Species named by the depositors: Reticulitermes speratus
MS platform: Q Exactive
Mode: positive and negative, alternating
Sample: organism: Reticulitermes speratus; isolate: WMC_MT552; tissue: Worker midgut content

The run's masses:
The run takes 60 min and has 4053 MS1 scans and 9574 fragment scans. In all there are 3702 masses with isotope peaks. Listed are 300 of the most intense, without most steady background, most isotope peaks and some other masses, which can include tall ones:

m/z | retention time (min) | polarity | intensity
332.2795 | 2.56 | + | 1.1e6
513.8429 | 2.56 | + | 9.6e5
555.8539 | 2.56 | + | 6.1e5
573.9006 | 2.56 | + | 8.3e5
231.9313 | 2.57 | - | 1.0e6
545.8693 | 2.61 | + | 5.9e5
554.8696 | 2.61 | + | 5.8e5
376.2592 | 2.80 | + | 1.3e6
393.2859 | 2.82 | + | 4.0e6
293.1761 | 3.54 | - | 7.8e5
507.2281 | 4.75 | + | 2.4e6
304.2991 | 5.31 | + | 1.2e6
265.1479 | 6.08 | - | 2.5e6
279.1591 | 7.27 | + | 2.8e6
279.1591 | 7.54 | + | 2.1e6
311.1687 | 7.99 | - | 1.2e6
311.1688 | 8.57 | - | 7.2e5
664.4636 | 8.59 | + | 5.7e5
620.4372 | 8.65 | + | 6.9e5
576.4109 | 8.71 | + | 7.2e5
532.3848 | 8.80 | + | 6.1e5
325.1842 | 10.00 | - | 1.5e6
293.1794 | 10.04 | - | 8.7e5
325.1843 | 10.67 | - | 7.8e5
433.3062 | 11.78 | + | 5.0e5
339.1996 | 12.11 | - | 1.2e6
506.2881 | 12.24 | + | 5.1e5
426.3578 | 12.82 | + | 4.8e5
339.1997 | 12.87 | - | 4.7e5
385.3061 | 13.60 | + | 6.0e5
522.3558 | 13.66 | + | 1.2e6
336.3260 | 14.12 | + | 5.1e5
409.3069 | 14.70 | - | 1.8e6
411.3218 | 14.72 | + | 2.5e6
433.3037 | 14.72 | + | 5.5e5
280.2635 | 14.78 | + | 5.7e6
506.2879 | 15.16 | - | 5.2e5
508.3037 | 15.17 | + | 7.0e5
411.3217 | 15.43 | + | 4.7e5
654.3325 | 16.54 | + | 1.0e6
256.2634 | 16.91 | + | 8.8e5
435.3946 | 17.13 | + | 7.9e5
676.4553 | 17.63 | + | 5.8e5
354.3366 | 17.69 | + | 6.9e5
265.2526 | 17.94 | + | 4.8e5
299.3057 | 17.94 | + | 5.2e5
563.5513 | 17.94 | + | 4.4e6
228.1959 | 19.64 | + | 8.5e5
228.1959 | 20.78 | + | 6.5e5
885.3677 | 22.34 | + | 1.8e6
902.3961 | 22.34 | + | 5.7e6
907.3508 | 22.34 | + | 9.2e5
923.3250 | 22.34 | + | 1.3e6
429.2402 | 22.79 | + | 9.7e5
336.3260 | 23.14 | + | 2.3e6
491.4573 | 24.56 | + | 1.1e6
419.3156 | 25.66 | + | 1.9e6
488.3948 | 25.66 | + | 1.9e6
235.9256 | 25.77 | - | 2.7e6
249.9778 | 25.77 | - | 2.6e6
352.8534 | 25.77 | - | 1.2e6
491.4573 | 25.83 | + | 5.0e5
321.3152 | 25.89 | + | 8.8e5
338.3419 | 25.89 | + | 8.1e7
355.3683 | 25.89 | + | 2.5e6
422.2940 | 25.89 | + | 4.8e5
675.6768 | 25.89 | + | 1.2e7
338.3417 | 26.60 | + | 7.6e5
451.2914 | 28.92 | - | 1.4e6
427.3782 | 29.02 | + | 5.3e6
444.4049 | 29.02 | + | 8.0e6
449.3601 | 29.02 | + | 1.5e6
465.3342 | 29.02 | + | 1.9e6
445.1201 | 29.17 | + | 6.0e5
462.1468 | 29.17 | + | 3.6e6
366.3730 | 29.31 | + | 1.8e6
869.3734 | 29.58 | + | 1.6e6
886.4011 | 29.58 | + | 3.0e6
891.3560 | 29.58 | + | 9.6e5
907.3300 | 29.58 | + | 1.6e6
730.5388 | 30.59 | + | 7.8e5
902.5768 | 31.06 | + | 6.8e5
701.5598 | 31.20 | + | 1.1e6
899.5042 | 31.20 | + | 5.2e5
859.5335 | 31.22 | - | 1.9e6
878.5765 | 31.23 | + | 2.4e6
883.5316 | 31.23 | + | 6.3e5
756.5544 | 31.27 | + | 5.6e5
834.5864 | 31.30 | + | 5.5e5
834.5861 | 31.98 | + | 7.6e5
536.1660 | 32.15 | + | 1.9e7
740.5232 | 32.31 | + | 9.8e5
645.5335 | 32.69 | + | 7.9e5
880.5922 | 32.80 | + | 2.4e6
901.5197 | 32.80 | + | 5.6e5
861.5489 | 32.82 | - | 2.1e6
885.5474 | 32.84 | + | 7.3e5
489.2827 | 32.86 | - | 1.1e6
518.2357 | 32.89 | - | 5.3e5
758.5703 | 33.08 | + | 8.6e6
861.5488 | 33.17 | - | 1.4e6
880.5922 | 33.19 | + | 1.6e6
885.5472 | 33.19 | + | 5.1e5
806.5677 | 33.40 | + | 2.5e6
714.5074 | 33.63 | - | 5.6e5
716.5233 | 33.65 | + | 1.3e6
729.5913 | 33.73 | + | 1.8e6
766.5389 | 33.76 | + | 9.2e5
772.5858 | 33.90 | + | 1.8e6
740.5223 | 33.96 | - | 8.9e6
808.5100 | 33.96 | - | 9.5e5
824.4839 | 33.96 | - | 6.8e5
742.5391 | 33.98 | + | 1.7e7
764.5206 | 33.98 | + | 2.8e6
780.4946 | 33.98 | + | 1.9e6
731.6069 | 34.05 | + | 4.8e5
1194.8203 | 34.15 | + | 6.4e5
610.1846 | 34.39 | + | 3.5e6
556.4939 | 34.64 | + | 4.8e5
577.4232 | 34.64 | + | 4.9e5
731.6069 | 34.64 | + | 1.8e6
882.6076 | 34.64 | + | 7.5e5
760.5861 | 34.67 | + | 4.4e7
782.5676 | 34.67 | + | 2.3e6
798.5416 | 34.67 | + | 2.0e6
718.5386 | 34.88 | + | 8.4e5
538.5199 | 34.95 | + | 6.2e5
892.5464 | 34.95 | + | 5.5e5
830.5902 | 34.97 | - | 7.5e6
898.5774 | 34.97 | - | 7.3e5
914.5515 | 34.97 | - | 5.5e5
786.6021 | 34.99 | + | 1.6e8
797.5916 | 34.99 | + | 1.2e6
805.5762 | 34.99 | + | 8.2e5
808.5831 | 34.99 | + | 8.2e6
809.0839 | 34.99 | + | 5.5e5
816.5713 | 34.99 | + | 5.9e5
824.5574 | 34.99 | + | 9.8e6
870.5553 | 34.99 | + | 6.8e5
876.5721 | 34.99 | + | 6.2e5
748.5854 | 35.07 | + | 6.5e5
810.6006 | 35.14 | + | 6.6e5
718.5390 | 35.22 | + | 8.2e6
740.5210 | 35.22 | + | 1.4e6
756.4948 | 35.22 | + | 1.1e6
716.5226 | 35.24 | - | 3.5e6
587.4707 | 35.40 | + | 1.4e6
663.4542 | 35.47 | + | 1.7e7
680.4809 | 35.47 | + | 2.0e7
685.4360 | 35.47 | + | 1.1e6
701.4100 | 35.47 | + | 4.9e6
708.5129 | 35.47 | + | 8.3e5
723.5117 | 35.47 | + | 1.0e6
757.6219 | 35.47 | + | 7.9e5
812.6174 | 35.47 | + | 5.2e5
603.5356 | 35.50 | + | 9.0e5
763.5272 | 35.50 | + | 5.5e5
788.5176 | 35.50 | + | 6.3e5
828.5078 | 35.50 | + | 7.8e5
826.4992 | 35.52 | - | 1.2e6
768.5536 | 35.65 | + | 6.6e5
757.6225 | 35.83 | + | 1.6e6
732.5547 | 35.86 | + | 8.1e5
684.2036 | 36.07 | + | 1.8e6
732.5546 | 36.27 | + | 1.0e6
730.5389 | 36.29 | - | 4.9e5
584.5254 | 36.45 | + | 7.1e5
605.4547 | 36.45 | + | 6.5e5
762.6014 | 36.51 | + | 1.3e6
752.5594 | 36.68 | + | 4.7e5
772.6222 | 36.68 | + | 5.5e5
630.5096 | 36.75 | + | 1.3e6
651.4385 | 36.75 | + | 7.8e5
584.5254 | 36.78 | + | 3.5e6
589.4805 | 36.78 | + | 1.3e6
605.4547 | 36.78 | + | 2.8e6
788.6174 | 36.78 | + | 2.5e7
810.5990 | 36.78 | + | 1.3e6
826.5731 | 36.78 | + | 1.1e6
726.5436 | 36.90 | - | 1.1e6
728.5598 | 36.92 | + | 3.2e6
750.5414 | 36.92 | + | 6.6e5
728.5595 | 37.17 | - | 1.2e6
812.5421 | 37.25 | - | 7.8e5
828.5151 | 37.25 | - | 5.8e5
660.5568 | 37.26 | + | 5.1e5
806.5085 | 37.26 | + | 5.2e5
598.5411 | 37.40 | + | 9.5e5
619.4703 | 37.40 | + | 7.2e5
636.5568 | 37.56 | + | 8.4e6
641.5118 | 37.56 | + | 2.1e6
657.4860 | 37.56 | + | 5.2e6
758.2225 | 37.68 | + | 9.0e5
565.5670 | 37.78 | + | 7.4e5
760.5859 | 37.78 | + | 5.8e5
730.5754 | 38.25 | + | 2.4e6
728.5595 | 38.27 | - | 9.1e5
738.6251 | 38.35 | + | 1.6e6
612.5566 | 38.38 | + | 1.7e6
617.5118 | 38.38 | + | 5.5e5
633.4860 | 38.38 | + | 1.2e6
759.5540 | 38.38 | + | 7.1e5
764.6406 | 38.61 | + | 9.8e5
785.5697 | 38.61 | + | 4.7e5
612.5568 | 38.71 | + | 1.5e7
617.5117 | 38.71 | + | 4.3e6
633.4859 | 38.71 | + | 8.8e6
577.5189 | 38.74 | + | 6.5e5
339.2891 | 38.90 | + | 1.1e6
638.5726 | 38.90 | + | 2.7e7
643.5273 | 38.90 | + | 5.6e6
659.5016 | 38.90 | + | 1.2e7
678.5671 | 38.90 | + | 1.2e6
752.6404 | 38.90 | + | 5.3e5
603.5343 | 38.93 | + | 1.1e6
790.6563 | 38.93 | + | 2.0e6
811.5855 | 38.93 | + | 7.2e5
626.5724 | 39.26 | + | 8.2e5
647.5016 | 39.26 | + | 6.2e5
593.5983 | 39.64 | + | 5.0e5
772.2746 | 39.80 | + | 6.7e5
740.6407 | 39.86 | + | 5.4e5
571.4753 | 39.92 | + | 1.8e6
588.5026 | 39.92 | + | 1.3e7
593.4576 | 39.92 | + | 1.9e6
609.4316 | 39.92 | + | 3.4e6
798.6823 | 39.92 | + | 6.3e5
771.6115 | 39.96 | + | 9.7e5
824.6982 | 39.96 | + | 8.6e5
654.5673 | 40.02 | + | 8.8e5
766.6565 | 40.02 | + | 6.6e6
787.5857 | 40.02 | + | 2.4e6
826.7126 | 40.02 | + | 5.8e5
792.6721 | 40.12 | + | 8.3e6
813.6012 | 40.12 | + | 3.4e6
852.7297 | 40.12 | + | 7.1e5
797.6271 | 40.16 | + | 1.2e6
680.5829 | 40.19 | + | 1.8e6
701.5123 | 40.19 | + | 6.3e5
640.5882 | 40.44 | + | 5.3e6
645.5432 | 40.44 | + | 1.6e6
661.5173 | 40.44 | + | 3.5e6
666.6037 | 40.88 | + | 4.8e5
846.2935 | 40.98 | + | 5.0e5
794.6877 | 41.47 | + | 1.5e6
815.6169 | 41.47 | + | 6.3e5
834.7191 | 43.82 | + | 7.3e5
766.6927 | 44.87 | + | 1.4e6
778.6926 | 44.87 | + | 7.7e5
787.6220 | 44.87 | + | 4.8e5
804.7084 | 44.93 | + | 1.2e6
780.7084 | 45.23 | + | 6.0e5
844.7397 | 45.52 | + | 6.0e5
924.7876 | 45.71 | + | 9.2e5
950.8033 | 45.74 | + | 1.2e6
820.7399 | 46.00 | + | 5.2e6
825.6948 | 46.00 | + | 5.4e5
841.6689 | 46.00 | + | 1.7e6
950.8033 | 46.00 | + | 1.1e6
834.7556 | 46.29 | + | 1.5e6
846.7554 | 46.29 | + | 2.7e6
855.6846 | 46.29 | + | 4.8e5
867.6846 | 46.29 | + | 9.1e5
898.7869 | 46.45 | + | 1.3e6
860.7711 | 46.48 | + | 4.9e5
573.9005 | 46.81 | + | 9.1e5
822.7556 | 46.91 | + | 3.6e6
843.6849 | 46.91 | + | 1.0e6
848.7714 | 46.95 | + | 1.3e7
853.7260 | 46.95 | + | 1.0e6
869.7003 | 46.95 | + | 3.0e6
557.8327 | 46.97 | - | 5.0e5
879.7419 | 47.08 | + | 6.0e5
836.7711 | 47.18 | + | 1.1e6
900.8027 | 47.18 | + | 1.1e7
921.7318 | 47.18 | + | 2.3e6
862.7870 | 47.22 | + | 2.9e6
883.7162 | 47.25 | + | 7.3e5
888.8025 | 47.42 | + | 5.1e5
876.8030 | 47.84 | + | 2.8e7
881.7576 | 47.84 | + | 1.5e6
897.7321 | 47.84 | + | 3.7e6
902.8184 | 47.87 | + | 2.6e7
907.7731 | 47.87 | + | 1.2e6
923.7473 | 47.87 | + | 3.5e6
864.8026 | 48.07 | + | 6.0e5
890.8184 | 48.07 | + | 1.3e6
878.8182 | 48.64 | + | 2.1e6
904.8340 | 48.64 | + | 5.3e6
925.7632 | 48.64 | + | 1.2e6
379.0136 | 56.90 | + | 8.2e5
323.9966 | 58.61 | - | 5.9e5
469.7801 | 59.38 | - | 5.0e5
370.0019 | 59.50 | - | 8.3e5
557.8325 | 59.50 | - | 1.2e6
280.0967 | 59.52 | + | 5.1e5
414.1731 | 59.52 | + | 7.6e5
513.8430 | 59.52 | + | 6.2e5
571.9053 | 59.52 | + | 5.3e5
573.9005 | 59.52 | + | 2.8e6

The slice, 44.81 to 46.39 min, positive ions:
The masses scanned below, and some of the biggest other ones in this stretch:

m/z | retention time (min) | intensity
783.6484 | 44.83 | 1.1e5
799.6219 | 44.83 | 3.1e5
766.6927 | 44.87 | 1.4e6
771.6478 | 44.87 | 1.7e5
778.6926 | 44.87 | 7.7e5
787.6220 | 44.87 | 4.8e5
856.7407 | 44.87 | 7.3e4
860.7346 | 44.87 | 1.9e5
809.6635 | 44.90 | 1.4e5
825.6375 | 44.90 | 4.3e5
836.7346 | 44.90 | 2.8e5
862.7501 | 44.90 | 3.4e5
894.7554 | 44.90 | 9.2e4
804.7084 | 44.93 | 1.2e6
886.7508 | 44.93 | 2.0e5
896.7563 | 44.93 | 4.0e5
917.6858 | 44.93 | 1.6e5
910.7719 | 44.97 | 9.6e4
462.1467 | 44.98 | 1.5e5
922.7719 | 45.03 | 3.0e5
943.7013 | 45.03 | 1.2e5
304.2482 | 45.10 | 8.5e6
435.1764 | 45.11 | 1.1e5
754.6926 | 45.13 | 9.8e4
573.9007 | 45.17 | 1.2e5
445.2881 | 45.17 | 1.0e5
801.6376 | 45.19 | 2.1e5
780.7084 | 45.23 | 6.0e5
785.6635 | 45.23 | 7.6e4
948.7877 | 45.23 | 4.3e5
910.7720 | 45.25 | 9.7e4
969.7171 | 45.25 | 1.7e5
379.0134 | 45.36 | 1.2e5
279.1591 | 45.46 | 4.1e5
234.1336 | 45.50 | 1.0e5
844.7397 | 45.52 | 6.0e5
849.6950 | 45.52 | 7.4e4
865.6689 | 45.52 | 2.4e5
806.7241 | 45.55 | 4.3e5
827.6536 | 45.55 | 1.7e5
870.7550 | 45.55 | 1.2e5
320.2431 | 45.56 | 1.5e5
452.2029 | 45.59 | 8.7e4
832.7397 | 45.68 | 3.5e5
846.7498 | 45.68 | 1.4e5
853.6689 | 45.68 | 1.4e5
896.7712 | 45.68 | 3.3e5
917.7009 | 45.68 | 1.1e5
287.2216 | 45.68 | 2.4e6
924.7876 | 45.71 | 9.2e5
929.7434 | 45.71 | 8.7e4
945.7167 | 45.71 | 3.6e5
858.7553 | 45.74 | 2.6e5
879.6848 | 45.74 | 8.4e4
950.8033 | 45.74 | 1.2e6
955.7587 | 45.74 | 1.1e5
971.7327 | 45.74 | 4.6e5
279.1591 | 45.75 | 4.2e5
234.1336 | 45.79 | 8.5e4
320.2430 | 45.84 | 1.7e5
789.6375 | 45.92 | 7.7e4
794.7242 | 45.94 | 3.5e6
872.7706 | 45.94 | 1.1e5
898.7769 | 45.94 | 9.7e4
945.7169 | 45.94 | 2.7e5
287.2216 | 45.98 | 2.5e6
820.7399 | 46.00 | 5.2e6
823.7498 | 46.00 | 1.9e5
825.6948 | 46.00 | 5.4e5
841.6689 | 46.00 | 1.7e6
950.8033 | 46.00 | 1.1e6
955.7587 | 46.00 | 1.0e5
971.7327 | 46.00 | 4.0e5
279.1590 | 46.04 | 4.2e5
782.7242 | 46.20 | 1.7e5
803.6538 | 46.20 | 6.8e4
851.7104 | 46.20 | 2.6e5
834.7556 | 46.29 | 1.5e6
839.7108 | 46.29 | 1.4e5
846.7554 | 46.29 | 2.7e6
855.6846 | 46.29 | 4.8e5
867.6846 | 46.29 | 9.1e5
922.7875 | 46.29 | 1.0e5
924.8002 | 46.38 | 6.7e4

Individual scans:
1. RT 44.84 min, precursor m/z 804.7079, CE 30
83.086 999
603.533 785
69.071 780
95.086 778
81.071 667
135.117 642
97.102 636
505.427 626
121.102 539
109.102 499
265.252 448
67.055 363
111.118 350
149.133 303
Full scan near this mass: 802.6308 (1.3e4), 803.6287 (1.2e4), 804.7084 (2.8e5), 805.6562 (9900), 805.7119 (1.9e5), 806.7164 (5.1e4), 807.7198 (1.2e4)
triacylglycerol; TG 47:3; C50H90O6; [M+NH4]+.
Annotated peaks: 67.055 C5H7+; 69.071 C5H9+; 81.071 C6H9+; 83.086 C6H11+; 95.086 C7H11+; 97.102 C7H13+; 109.102 C8H13+; 111.118 C8H15+; 121.102 C9H13+; 135.117 C10H15+; 149.133 C11H17+; 505.427 C32H57O4+

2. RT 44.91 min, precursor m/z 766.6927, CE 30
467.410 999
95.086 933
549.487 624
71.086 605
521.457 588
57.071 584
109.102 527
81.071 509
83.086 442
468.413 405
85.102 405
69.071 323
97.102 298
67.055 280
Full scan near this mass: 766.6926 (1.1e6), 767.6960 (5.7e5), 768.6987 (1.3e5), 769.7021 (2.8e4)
[M+NH4]+ of TG 44:1, C47H88O6 (rule-based lipid annotation). Sum composition; the individual chains are not resolved.
Annotated peaks: 57.071 C4H9+; 67.055 C5H7+; 69.071 C5H9+; 71.086 C5H11+; 81.071 C6H9+; 83.086 C6H11+; 85.102 C6H13+; 95.086 C7H11+; 97.102 C7H13+; 109.102 C8H13+; 467.410 C29H55O4+; 521.457 C33H61O4+

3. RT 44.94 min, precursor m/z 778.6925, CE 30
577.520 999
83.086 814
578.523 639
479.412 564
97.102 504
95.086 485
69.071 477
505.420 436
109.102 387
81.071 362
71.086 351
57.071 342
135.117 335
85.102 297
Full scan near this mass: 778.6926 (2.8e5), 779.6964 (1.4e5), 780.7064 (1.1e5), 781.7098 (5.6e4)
Likely formula C48H88O6 ([M+NH4]+, ion C48H92NO6+). Estimated probability 0.93.
Annotated peaks: 57.071 C4H9+; 69.071 C5H9+; 71.086 C5H11+; 81.071 C6H9+; 83.086 C6H11+; 85.102 C6H13+; 95.086 C7H11+; 97.102 C7H13+; 109.102 C8H13+; 135.117 C10H15+; 479.412 C30H55O4+; 577.520 C37H69O4+

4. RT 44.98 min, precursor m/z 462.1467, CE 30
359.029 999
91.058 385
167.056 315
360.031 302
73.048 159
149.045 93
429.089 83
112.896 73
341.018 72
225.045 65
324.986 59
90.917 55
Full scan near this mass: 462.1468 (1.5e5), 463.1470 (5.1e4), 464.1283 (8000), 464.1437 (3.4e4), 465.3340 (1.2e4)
Reads as siloxane background ion. Estimated probability 0.95.

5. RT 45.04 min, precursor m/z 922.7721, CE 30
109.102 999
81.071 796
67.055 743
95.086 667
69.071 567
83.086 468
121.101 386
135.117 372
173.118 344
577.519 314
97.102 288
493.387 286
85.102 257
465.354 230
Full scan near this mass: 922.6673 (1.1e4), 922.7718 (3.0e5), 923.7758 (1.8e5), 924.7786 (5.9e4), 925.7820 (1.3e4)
No annotation.

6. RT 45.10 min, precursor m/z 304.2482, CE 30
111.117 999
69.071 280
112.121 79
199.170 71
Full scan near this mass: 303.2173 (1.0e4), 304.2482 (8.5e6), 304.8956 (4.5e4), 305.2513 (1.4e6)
Likely 2,2,4-Trimethyl-1,3-pentadienol diisobutyrate, CC(C)C(=O)OCC(C)(C)C(OC(=O)C(C)C)C(C)C (C16H30O4, [M+NH4]+). Estimated probability 0.87. Likely class: Carboxylic acids and derivatives.
Annotated peaks: 69.071 C5H9+; 111.117 C8H15+ (C8H19NO4 lost); 199.170 C12H23O2+ (C4H11NO2 lost)
Structure candidates for C16H30O4 [M+NH4]+, most likely first: 2,2,4-Trimethyl-1,3-pentadienol diisobutyrate, CC(C)C(=O)OCC(C)(C)C(OC(=O)C(C)C)C(C)C 0.87; (3-butanoyloxy-2,2,4-trimethylpentyl) butanoate, CCCC(=O)OCC(C)(C)C(OC(=O)CCC)C(C)C 0.04; none of these 0.09

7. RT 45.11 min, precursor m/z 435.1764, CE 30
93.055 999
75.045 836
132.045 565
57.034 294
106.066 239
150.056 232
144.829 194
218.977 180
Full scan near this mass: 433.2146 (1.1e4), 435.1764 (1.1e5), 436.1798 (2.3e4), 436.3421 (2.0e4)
Ion formula probably C21H27N2O8+. Estimated probability 0.63.
Annotated peaks: 57.034 C3H5O+; 75.045 C3H7O2+; 93.055 C3H9O3+; 106.066 C7H8N+; 132.045 C8H6NO+; 150.056 C8H8NO2+
Structure candidates for C21H26N2O8 [M+H]+, most likely first: O=C(Nc1ccc(Cc2ccc(NC(=O)OCC(O)CO)cc2)cc1)OCC(O)CO (in silico) 0.18; none of these 0.82

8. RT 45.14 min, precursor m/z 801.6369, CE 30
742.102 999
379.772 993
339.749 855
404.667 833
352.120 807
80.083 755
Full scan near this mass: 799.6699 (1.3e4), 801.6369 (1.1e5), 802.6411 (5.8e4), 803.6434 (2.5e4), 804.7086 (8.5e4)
Composition C48H90KO6+; not identified further. This ion alone may not settle the call. Much of the strong signal is not assigned to this ion.

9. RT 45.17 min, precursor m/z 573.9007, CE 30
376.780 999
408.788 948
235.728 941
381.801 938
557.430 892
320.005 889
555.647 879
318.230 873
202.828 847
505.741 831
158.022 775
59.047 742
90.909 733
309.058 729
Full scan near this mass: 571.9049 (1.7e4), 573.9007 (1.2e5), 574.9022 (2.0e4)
Reads as inorganic or metal-containing ion. Estimated probability 0.65.

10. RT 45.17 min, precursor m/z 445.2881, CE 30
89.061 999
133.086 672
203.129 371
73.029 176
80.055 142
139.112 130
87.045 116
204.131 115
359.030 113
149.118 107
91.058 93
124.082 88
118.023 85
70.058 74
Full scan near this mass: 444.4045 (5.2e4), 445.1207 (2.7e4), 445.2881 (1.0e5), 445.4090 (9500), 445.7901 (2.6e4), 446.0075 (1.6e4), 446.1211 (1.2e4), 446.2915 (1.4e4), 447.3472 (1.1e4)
No confident match or formula.

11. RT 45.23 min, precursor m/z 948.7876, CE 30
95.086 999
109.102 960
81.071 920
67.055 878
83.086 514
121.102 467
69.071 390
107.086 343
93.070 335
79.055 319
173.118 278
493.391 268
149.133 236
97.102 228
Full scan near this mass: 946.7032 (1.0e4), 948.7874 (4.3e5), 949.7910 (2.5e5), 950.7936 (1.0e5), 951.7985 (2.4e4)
Unknown.

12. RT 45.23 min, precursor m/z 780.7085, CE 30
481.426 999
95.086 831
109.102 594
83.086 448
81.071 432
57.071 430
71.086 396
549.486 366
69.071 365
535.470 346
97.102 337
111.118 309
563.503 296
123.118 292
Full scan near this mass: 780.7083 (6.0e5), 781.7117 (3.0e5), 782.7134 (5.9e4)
Appears at about the same time as scan 8, and together they fit one molecule, C48H90O6, as [M+K]+ there and [M+NH4]+ here. Lipid: TG 45:1 (C48H90O6, [M+NH4]+). Only the total of carbons and double bonds is known.
Annotated peaks: 57.071 C4H9+; 69.071 C5H9+; 71.086 C5H11+; 81.071 C6H9+; 83.086 C6H11+; 95.086 C7H11+; 97.102 C7H13+; 109.102 C8H13+; 111.118 C8H15+; 123.118 C9H15+; 481.426 C30H57O4+

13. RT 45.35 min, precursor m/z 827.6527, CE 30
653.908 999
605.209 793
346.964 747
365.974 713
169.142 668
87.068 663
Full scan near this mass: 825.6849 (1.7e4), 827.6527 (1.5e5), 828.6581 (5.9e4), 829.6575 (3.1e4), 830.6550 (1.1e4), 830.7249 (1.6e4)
Composition C50H92KO6+; not identified further. This ion alone may not settle the call. Much of the strong signal is not assigned to this ion.

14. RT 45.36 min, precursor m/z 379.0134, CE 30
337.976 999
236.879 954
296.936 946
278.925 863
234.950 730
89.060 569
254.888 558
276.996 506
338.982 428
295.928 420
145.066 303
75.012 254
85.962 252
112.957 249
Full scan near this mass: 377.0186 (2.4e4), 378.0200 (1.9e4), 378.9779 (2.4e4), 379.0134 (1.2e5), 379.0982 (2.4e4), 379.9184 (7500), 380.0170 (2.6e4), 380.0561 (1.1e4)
Reads as inorganic or metal-containing ion. Estimated probability 0.80.

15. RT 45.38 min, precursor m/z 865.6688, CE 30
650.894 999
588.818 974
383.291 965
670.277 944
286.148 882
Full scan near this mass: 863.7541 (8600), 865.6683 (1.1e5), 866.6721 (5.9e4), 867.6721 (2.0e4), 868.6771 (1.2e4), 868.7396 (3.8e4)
Ion formula probably C53H94KO6+. This ion alone may not settle the call. Much of the strong signal is not assigned to this ion.

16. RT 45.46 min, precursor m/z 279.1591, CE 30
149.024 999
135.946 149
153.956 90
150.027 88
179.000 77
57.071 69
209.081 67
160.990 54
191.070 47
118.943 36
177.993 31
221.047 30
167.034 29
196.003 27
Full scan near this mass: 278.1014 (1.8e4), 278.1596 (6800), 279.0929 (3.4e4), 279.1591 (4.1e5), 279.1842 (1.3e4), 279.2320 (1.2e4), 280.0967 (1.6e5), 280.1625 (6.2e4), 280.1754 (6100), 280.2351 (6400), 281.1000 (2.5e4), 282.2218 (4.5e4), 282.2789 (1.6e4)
Likely formula C16H22O4 ([M+H]+, ion C16H23O4+). Estimated probability 1.00. Likely class: Benzene and substituted derivatives.
Annotated peaks: 57.071 C4H9+; 149.024 C8H5O3+ (C8H18O lost); 191.070 C11H11O3+ (C5H12O lost); 209.081 C11H13O4+ (C5H10 lost)

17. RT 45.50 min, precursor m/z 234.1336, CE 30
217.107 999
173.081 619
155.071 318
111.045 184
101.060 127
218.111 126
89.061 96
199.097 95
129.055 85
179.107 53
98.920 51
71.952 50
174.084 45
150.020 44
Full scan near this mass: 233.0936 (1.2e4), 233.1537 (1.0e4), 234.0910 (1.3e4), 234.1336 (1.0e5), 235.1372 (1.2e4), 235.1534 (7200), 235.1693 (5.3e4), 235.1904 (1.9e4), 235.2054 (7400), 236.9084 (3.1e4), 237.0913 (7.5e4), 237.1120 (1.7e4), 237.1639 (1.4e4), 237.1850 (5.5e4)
Composition C10H20NO5+; not identified further. Estimated probability 1.00.
Annotated peaks: 89.061 C4H9O2+ (C6H11NO3 lost); 101.060 C5H9O2+ (C5H11NO3 lost); 111.045 C6H7O2+; 129.055 C6H9O3+ (C4H11NO2 lost); 155.071 C8H11O3+; 173.081 C8H13O4+ (C2H7NO lost); 199.097 C10H15O4+ (H2O + NH3 lost); 217.107 C10H17O5+ (NH3 lost)

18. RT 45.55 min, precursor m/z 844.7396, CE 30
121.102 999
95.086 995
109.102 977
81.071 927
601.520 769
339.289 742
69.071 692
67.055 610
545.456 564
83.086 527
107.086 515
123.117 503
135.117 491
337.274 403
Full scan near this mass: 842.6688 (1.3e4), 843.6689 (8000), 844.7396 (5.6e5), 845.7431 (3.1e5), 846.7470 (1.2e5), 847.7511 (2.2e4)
Comes out with scan 15, and together they fit one molecule, C53H94O6, as [M+K]+ there and [M+NH4]+ here. The ion is then C53H98NO6+.
Annotated peaks: 67.055 C5H7+; 69.071 C5H9+; 81.071 C6H9+; 83.086 C6H11+; 95.086 C7H11+; 107.086 C8H11+; 109.102 C8H13+; 121.102 C9H13+; 123.117 C9H15+; 135.117 C10H15+; 337.274 C21H37O3+; 601.520 C39H69O4+

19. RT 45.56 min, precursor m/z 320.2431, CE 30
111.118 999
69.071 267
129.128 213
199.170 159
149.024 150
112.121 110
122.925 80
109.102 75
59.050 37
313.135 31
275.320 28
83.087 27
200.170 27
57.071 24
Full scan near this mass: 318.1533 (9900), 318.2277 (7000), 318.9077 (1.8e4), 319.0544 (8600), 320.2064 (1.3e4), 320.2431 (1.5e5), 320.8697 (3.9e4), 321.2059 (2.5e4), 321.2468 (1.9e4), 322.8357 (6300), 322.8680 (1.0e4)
Likely formula C16H30O5 ([M+NH4]+, ion C16H34NO5+). Estimated probability 0.95.
Annotated peaks: 69.071 C5H9+; 109.102 C8H13+; 111.118 C8H15+; 129.128 C8H17O+ (C8H17NO4 lost); 199.170 C12H23O2+ (C4H11NO3 lost)

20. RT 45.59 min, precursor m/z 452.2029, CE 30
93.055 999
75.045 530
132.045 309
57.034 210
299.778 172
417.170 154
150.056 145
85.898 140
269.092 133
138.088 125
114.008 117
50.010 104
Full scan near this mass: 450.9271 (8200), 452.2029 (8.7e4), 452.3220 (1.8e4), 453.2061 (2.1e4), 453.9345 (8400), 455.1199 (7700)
Likely formula C21H26N2O8 ([M+NH4]+, ion C21H30N3O8+). Estimated probability 0.92. Likely class: Benzene and substituted derivatives.
Annotated peaks: 57.034 C3H5O+; 75.045 C3H7O2+; 93.055 C3H9O3+; 132.045 C8H6NO+; 138.088 C3H12N3O3+; 150.056 C8H8NO2+
Structure candidates for C21H26N2O8 [M+NH4]+, most likely first: O=C(Nc1ccc(Cc2ccc(NC(=O)OCC(O)CO)cc2)cc1)OCC(O)CO (in silico) 0.21; O=C(Nc1ccc(Cc2ccc(NC(=O)OC(CO)CO)cc2)cc1)OC(CO)CO 0.06; none of these 0.73

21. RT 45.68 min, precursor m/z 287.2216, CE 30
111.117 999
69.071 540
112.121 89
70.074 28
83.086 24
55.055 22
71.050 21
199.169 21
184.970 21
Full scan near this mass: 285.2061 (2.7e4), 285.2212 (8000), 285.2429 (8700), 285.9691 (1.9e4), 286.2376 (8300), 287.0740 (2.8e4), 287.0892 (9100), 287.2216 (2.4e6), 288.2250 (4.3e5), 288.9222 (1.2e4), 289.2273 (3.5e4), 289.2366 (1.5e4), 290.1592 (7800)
Putatively 2,2,4-Trimethyl-1,3-pentadienol diisobutyrate (C16H30O4, [M+H]+): CC(C)C(=O)OCC(C)(C)C(OC(=O)C(C)C)C(C)C. Compound class: Organic acids and derivatives > Carboxylic acids and derivatives.
Annotated peaks: 55.055 C4H7+; 69.071 C5H9+; 71.050 C4H7O+ from *C(=O)C(C)C; 111.117 C8H15+ (C8H16O4 lost)

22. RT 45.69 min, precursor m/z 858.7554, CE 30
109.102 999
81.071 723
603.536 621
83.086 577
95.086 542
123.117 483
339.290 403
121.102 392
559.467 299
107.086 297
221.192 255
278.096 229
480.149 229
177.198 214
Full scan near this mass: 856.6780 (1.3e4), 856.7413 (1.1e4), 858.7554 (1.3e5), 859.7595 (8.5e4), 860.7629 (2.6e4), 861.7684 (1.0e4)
Likely formula C54H96O6 ([M+NH4]+, ion C54H100NO6+). Estimated probability 1.00. Likely class: Glycerolipids.
Annotated peaks: 81.071 C6H9+; 83.086 C6H11+; 95.086 C7H11+; 107.086 C8H11+; 109.102 C8H13+; 121.102 C9H13+; 123.117 C9H15+; 221.192 C15H25O+; 339.290 C21H39O3+; 603.536 C39H71O4+

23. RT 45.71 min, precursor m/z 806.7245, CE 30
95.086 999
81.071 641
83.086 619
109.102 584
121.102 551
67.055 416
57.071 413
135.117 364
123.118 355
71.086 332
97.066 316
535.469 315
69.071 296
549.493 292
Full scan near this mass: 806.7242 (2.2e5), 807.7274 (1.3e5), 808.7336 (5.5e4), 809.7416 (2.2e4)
Ion formula probably C50H96NO6+.
Annotated peaks: 57.071 C4H9+; 67.055 C5H7+; 69.071 C5H9+; 71.086 C5H11+; 81.071 C6H9+; 83.086 C6H11+; 95.086 C7H11+; 97.066 C6H9O+; 109.102 C8H13+; 121.102 C9H13+; 123.118 C9H15+; 135.117 C10H15+

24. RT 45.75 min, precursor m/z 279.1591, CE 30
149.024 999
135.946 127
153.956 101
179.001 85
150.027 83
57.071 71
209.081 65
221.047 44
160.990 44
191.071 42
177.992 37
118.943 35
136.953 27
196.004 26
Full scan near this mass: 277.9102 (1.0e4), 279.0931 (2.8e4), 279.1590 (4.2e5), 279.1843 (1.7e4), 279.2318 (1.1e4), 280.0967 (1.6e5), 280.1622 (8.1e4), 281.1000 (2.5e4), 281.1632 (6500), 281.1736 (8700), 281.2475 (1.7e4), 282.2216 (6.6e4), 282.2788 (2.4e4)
Likely formula C16H22O4 ([M+H]+, ion C16H23O4+). Estimated probability 1.00.
Annotated peaks: 57.071 C4H9+; 149.024 C8H5O3+ (C8H18O lost); 191.071 C11H11O3+ (C5H12O lost); 209.081 C11H13O4+ (C5H10 lost)

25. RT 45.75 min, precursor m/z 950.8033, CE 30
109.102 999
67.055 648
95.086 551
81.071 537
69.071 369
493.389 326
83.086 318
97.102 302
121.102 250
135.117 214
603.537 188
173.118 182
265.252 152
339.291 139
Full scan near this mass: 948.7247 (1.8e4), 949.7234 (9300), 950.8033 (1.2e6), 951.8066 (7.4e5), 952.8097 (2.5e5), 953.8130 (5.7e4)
No confident match or formula.

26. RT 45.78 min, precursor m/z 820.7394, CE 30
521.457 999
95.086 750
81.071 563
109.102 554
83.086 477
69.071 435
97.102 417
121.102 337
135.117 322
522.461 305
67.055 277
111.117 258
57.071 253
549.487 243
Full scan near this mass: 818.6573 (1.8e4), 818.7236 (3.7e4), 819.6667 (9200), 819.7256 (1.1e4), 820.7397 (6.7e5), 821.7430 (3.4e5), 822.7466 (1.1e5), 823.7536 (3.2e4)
Level 3: TG 48:2 | C51H94O6 | [M+NH4]+. Sum composition; the individual chains are not resolved.
Annotated peaks: 57.071 C4H9+; 67.055 C5H7+; 69.071 C5H9+; 81.071 C6H9+; 83.086 C6H11+; 95.086 C7H11+; 97.102 C7H13+; 109.102 C8H13+; 111.117 C8H15+; 121.102 C9H13+; 135.117 C10H15+; 521.457 C33H61O4+

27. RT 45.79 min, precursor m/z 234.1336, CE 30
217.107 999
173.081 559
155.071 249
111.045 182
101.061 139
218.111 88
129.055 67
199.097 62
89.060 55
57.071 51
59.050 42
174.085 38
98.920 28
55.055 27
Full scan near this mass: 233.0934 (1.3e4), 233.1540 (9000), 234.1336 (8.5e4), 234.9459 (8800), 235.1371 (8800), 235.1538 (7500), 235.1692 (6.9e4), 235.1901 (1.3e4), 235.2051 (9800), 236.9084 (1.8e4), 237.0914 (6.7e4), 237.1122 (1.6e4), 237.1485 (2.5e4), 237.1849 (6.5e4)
Composition C10H20NO5+; not identified further. Estimated probability 1.00.
Annotated peaks: 57.071 C4H9+ (C6H11NO5 lost); 59.050 C3H7O+ (C7H13NO4 lost); 89.060 C4H9O2+ (C6H11NO3 lost); 101.061 C5H9O2+ (C5H11NO3 lost); 111.045 C6H7O2+; 129.055 C6H9O3+ (C4H11NO2 lost); 155.071 C8H11O3+; 173.081 C8H13O4+ (C2H7NO lost); 199.097 C10H15O4+ (H2O + NH3 lost); 217.107 C10H17O5+ (NH3 lost)

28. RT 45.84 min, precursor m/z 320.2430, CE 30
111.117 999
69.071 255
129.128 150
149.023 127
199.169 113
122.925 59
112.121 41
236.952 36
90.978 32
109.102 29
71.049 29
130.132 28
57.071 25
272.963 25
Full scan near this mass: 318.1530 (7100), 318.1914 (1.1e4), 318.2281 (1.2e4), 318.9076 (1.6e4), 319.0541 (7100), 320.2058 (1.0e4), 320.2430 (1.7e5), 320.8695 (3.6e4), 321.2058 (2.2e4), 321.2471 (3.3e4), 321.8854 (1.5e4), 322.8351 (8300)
Likely formula C16H30O5 ([M+NH4]+, ion C16H34NO5+). Estimated probability 0.96.
Annotated peaks: 69.071 C5H9+; 111.117 C8H15+; 129.128 C8H17O+ (C8H17NO4 lost); 199.169 C12H23O2+ (C4H11NO3 lost)

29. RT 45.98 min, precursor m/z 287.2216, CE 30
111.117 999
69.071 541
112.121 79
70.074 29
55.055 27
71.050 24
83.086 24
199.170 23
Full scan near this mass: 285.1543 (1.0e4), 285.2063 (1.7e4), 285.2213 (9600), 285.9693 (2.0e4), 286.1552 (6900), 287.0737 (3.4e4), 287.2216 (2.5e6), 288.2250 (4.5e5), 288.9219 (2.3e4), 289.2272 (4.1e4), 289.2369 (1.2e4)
2,2,4-Trimethyl-1,3-pentadienol diisobutyrate, C16H30O4, [M+H]+, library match (level 2). SMILES O(C(=O)C(C)C)C(C(C)C)C(C)(C)COC(=O)C(C)C. Class: Carboxylic acids and derivatives.
Annotated peaks: 55.055 C4H7+; 69.071 C5H9+; 71.050 C4H7O+ from *C(=O)C(C)C; 111.117 C8H15+ (C8H16O4 lost)

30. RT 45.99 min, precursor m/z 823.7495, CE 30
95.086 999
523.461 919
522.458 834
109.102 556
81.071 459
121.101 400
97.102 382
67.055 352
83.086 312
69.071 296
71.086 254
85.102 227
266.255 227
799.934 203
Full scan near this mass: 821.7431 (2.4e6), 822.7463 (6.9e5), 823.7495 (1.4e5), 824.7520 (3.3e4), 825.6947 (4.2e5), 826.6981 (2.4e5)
Composition C50H99N2O6+; not identified further. This ion alone may not settle the call. Estimated probability 0.98.
Annotated peaks: 67.055 C5H7+; 69.071 C5H9+; 71.086 C5H11+; 81.071 C6H9+; 83.086 C6H11+; 85.102 C6H13+; 95.086 C7H11+; 97.102 C7H13+; 109.102 C8H13+; 121.101 C9H13+

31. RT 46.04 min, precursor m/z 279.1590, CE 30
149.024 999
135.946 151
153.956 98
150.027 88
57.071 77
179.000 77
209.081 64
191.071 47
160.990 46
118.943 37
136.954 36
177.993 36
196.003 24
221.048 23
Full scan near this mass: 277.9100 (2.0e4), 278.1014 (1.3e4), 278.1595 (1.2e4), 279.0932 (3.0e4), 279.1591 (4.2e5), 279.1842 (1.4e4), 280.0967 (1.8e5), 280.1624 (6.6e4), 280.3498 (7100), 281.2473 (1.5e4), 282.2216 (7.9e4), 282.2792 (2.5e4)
Likely formula C16H22O4 ([M+H]+, ion C16H23O4+). Estimated probability 1.00. Likely class: Benzene and substituted derivatives.
Annotated peaks: 57.071 C4H9+; 149.024 C8H5O3+ (C8H18O lost); 191.071 C11H11O3+ (C5H12O lost); 209.081 C11H13O4+ (C5H10 lost)

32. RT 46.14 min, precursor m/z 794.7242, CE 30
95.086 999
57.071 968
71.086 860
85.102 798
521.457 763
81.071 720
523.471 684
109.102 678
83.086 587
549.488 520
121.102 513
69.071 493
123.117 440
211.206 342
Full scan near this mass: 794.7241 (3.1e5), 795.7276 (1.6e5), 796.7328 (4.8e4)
Level 3: TG 46:1 | C49H92O6 | [M+NH4]+. Sum composition; the individual chains are not resolved.
Annotated peaks: 57.071 C4H9+; 69.071 C5H9+; 71.086 C5H11+; 81.071 C6H9+; 83.086 C6H11+; 85.102 C6H13+; 95.086 C7H11+; 109.102 C8H13+; 121.102 C9H13+; 123.117 C9H15+; 211.206 C14H27O+; 521.457 C33H61O4+

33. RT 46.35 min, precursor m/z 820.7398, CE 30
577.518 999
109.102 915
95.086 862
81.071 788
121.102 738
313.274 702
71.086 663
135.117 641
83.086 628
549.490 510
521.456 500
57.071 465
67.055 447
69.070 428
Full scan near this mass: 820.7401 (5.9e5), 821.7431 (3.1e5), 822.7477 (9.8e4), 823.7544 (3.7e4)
[M+NH4]+ of TG 48:2, C51H94O6 (rule-based lipid annotation).
Annotated peaks: 57.071 C4H9+; 67.055 C5H7+; 69.070 C5H9+; 71.086 C5H11+; 81.071 C6H9+; 83.086 C6H11+; 95.086 C7H11+; 109.102 C8H13+; 121.102 C9H13+; 135.117 C10H15+; 313.274 C19H37O3+; 549.490 C35H65O4+

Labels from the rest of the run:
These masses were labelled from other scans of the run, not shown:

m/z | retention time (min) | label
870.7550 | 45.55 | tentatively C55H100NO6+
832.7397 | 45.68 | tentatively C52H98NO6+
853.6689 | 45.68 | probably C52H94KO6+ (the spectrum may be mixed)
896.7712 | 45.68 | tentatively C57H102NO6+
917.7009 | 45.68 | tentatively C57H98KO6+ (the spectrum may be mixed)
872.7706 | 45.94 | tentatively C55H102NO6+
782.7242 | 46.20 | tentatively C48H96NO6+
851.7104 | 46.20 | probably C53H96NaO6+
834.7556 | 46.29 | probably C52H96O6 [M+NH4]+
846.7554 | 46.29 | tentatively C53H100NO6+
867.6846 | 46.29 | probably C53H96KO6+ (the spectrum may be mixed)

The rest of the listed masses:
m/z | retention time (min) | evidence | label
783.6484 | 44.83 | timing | probably [M+Na]+ of the molecule that gives 778.6926 (C48H88O6)
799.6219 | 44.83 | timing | probably [M+K]+ of the molecule that gives 778.6926 (C48H88O6)
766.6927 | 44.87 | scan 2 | TG 44:1, C47H88O6 [M+NH4]+
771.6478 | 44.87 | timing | probably [M+Na]+ of the molecule that gives 766.6927 (TG 44:1)
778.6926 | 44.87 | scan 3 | probably C48H88O6 [M+NH4]+
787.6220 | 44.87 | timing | probably [M+K]+ of the molecule that gives 766.6927 (TG 44:1)
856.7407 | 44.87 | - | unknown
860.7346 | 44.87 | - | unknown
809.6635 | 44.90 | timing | probably [M+Na]+ of the molecule that gives 804.7084 (TG 47:3)
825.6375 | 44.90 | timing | probably [M+K]+ of the molecule that gives 804.7084 (TG 47:3)
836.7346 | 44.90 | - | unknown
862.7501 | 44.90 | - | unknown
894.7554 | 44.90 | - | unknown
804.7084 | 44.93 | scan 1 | TG 47:3, C50H90O6 [M+NH4]+
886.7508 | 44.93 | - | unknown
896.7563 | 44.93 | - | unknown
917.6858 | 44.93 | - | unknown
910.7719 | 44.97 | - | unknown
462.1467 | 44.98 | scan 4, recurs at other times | probably a siloxane background ion (perhaps background, or a peak's tail)
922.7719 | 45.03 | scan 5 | unknown
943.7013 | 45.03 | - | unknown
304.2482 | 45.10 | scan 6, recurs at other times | likely 2,2,4-Trimethyl-1,3-pentadienol diisobutyrate, C16H30O4 [M+NH4]+, usually a lab contaminant (perhaps background, or a peak's tail)
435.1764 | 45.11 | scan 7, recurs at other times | tentatively C21H27N2O8+ (perhaps background, or a peak's tail)
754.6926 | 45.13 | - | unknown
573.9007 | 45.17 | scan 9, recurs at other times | probably an inorganic or metal-containing ion (perhaps background, or a peak's tail)
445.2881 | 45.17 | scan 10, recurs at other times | unknown (perhaps background, or a peak's tail)
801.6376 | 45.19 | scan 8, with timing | probably [M+K]+ of the molecule that gives 780.7084 (TG 45:1)
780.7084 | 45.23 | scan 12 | TG 45:1, C48H90O6 [M+NH4]+
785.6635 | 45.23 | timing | probably [M+Na]+ of the molecule that gives 780.7084 (TG 45:1)
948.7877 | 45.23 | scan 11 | unknown
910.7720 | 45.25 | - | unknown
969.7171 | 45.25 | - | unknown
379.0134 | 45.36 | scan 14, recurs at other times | probably an inorganic or metal-containing ion (perhaps background, or a peak's tail)
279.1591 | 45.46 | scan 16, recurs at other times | probably C16H22O4 [M+H]+ (perhaps background, or a peak's tail)
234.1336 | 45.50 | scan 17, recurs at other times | C10H20NO5+ (perhaps background, or a peak's tail)
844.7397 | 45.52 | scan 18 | tentatively C53H98NO6+, which with 849.6950 and 865.6689 fits [M+NH4]+ of C53H94O6
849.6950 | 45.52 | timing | probably [M+Na]+ of the molecule that gives 844.7397 (tentatively C53H94O6)
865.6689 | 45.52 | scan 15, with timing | probably [M+K]+ of the molecule that gives 844.7397 (tentatively C53H94O6)
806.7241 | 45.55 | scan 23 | tentatively C50H96NO6+
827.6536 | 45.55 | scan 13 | probably C50H92KO6+ (the spectrum may be mixed)
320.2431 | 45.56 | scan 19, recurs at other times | probably C16H30O5 [M+NH4]+ (perhaps background, or a peak's tail)
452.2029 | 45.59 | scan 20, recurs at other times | probably C21H26N2O8 [M+NH4]+ (perhaps background, or a peak's tail)
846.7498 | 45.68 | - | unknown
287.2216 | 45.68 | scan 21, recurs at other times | putatively 2,2,4-Trimethyl-1,3-pentadienol diisobutyrate, C16H30O4 [M+H]+, usually a lab contaminant (perhaps background, or a peak's tail)
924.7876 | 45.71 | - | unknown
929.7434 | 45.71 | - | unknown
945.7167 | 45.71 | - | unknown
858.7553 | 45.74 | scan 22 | probably C54H96O6 [M+NH4]+
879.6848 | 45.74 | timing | probably [M+K]+ of the molecule that gives 858.7553 (C54H96O6)
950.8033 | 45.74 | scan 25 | unknown
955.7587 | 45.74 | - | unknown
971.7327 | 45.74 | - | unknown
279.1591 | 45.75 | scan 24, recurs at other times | probably C16H22O4 [M+H]+ (perhaps background, or a peak's tail)
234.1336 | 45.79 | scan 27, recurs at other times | C10H20NO5+ (perhaps background, or a peak's tail)
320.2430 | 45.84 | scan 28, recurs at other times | probably C16H30O5 [M+NH4]+ (perhaps background, or a peak's tail)
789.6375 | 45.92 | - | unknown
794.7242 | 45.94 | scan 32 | TG 46:1, C49H92O6 [M+NH4]+
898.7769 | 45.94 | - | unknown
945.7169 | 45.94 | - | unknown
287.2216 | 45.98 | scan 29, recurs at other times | putatively 2,2,4-Trimethyl-1,3-pentadienol diisobutyrate, C16H30O4 [M+H]+, usually a lab contaminant (perhaps background, or a peak's tail)
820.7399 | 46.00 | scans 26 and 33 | TG 48:2, C51H94O6 [M+NH4]+
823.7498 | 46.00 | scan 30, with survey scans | probably an isotope peak of 820.7399, and not the ion that its scan alone suggests
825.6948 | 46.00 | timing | probably [M+Na]+ of the molecule that gives 820.7399 (TG 48:2)
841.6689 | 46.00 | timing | probably [M+K]+ of the molecule that gives 820.7399 (TG 48:2)
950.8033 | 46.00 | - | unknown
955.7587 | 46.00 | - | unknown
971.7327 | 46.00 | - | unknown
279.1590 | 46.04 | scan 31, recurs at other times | probably C16H22O4 [M+H]+ (perhaps background, or a peak's tail)
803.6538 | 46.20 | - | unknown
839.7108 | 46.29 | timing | probably [M+Na]+ of the molecule that gives 834.7556 (C52H96O6)
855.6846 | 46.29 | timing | probably [M+K]+ of the molecule that gives 834.7556 (C52H96O6)
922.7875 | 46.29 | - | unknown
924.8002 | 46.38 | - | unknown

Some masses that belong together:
- At 44.87 min, 3 masses probably come from one molecule, TG 44:1 (C47H88O6): 766.6927 [M+NH4]+, 771.6478 [M+Na]+ and 787.6220 [M+K]+.
- At 44.87 min, 3 masses probably come from one molecule, C48H88O6: 778.6926 [M+NH4]+, 783.6484 [M+Na]+ and 799.6219 [M+K]+.
- At 44.93 min, 3 masses probably come from one molecule, TG 47:3 (C50H90O6): 804.7084 [M+NH4]+, 809.6635 [M+Na]+ and 825.6375 [M+K]+.
- At 45.23 min, 3 masses probably come from one molecule, TG 45:1 (C48H90O6): 780.7084 [M+NH4]+, 785.6635 [M+Na]+ and 801.6376 [M+K]+.
- At 45.52 min, 3 masses probably come from one molecule, C53H94O6: 844.7397 [M+NH4]+, 849.6950 [M+Na]+ and 865.6689 [M+K]+.
- At 45.74 min, 2 masses probably come from one molecule, C54H96O6: 858.7553 [M+NH4]+ and 879.6848 [M+K]+.
- At 46.00 min, 3 masses probably come from one molecule, TG 48:2 (C51H94O6): 820.7399 [M+NH4]+, 825.6948 [M+Na]+ and 841.6689 [M+K]+.
- At 46.29 min, 3 masses probably come from one molecule, C52H96O6: 834.7556 [M+NH4]+, 839.7108 [M+Na]+ and 855.6846 [M+K]+.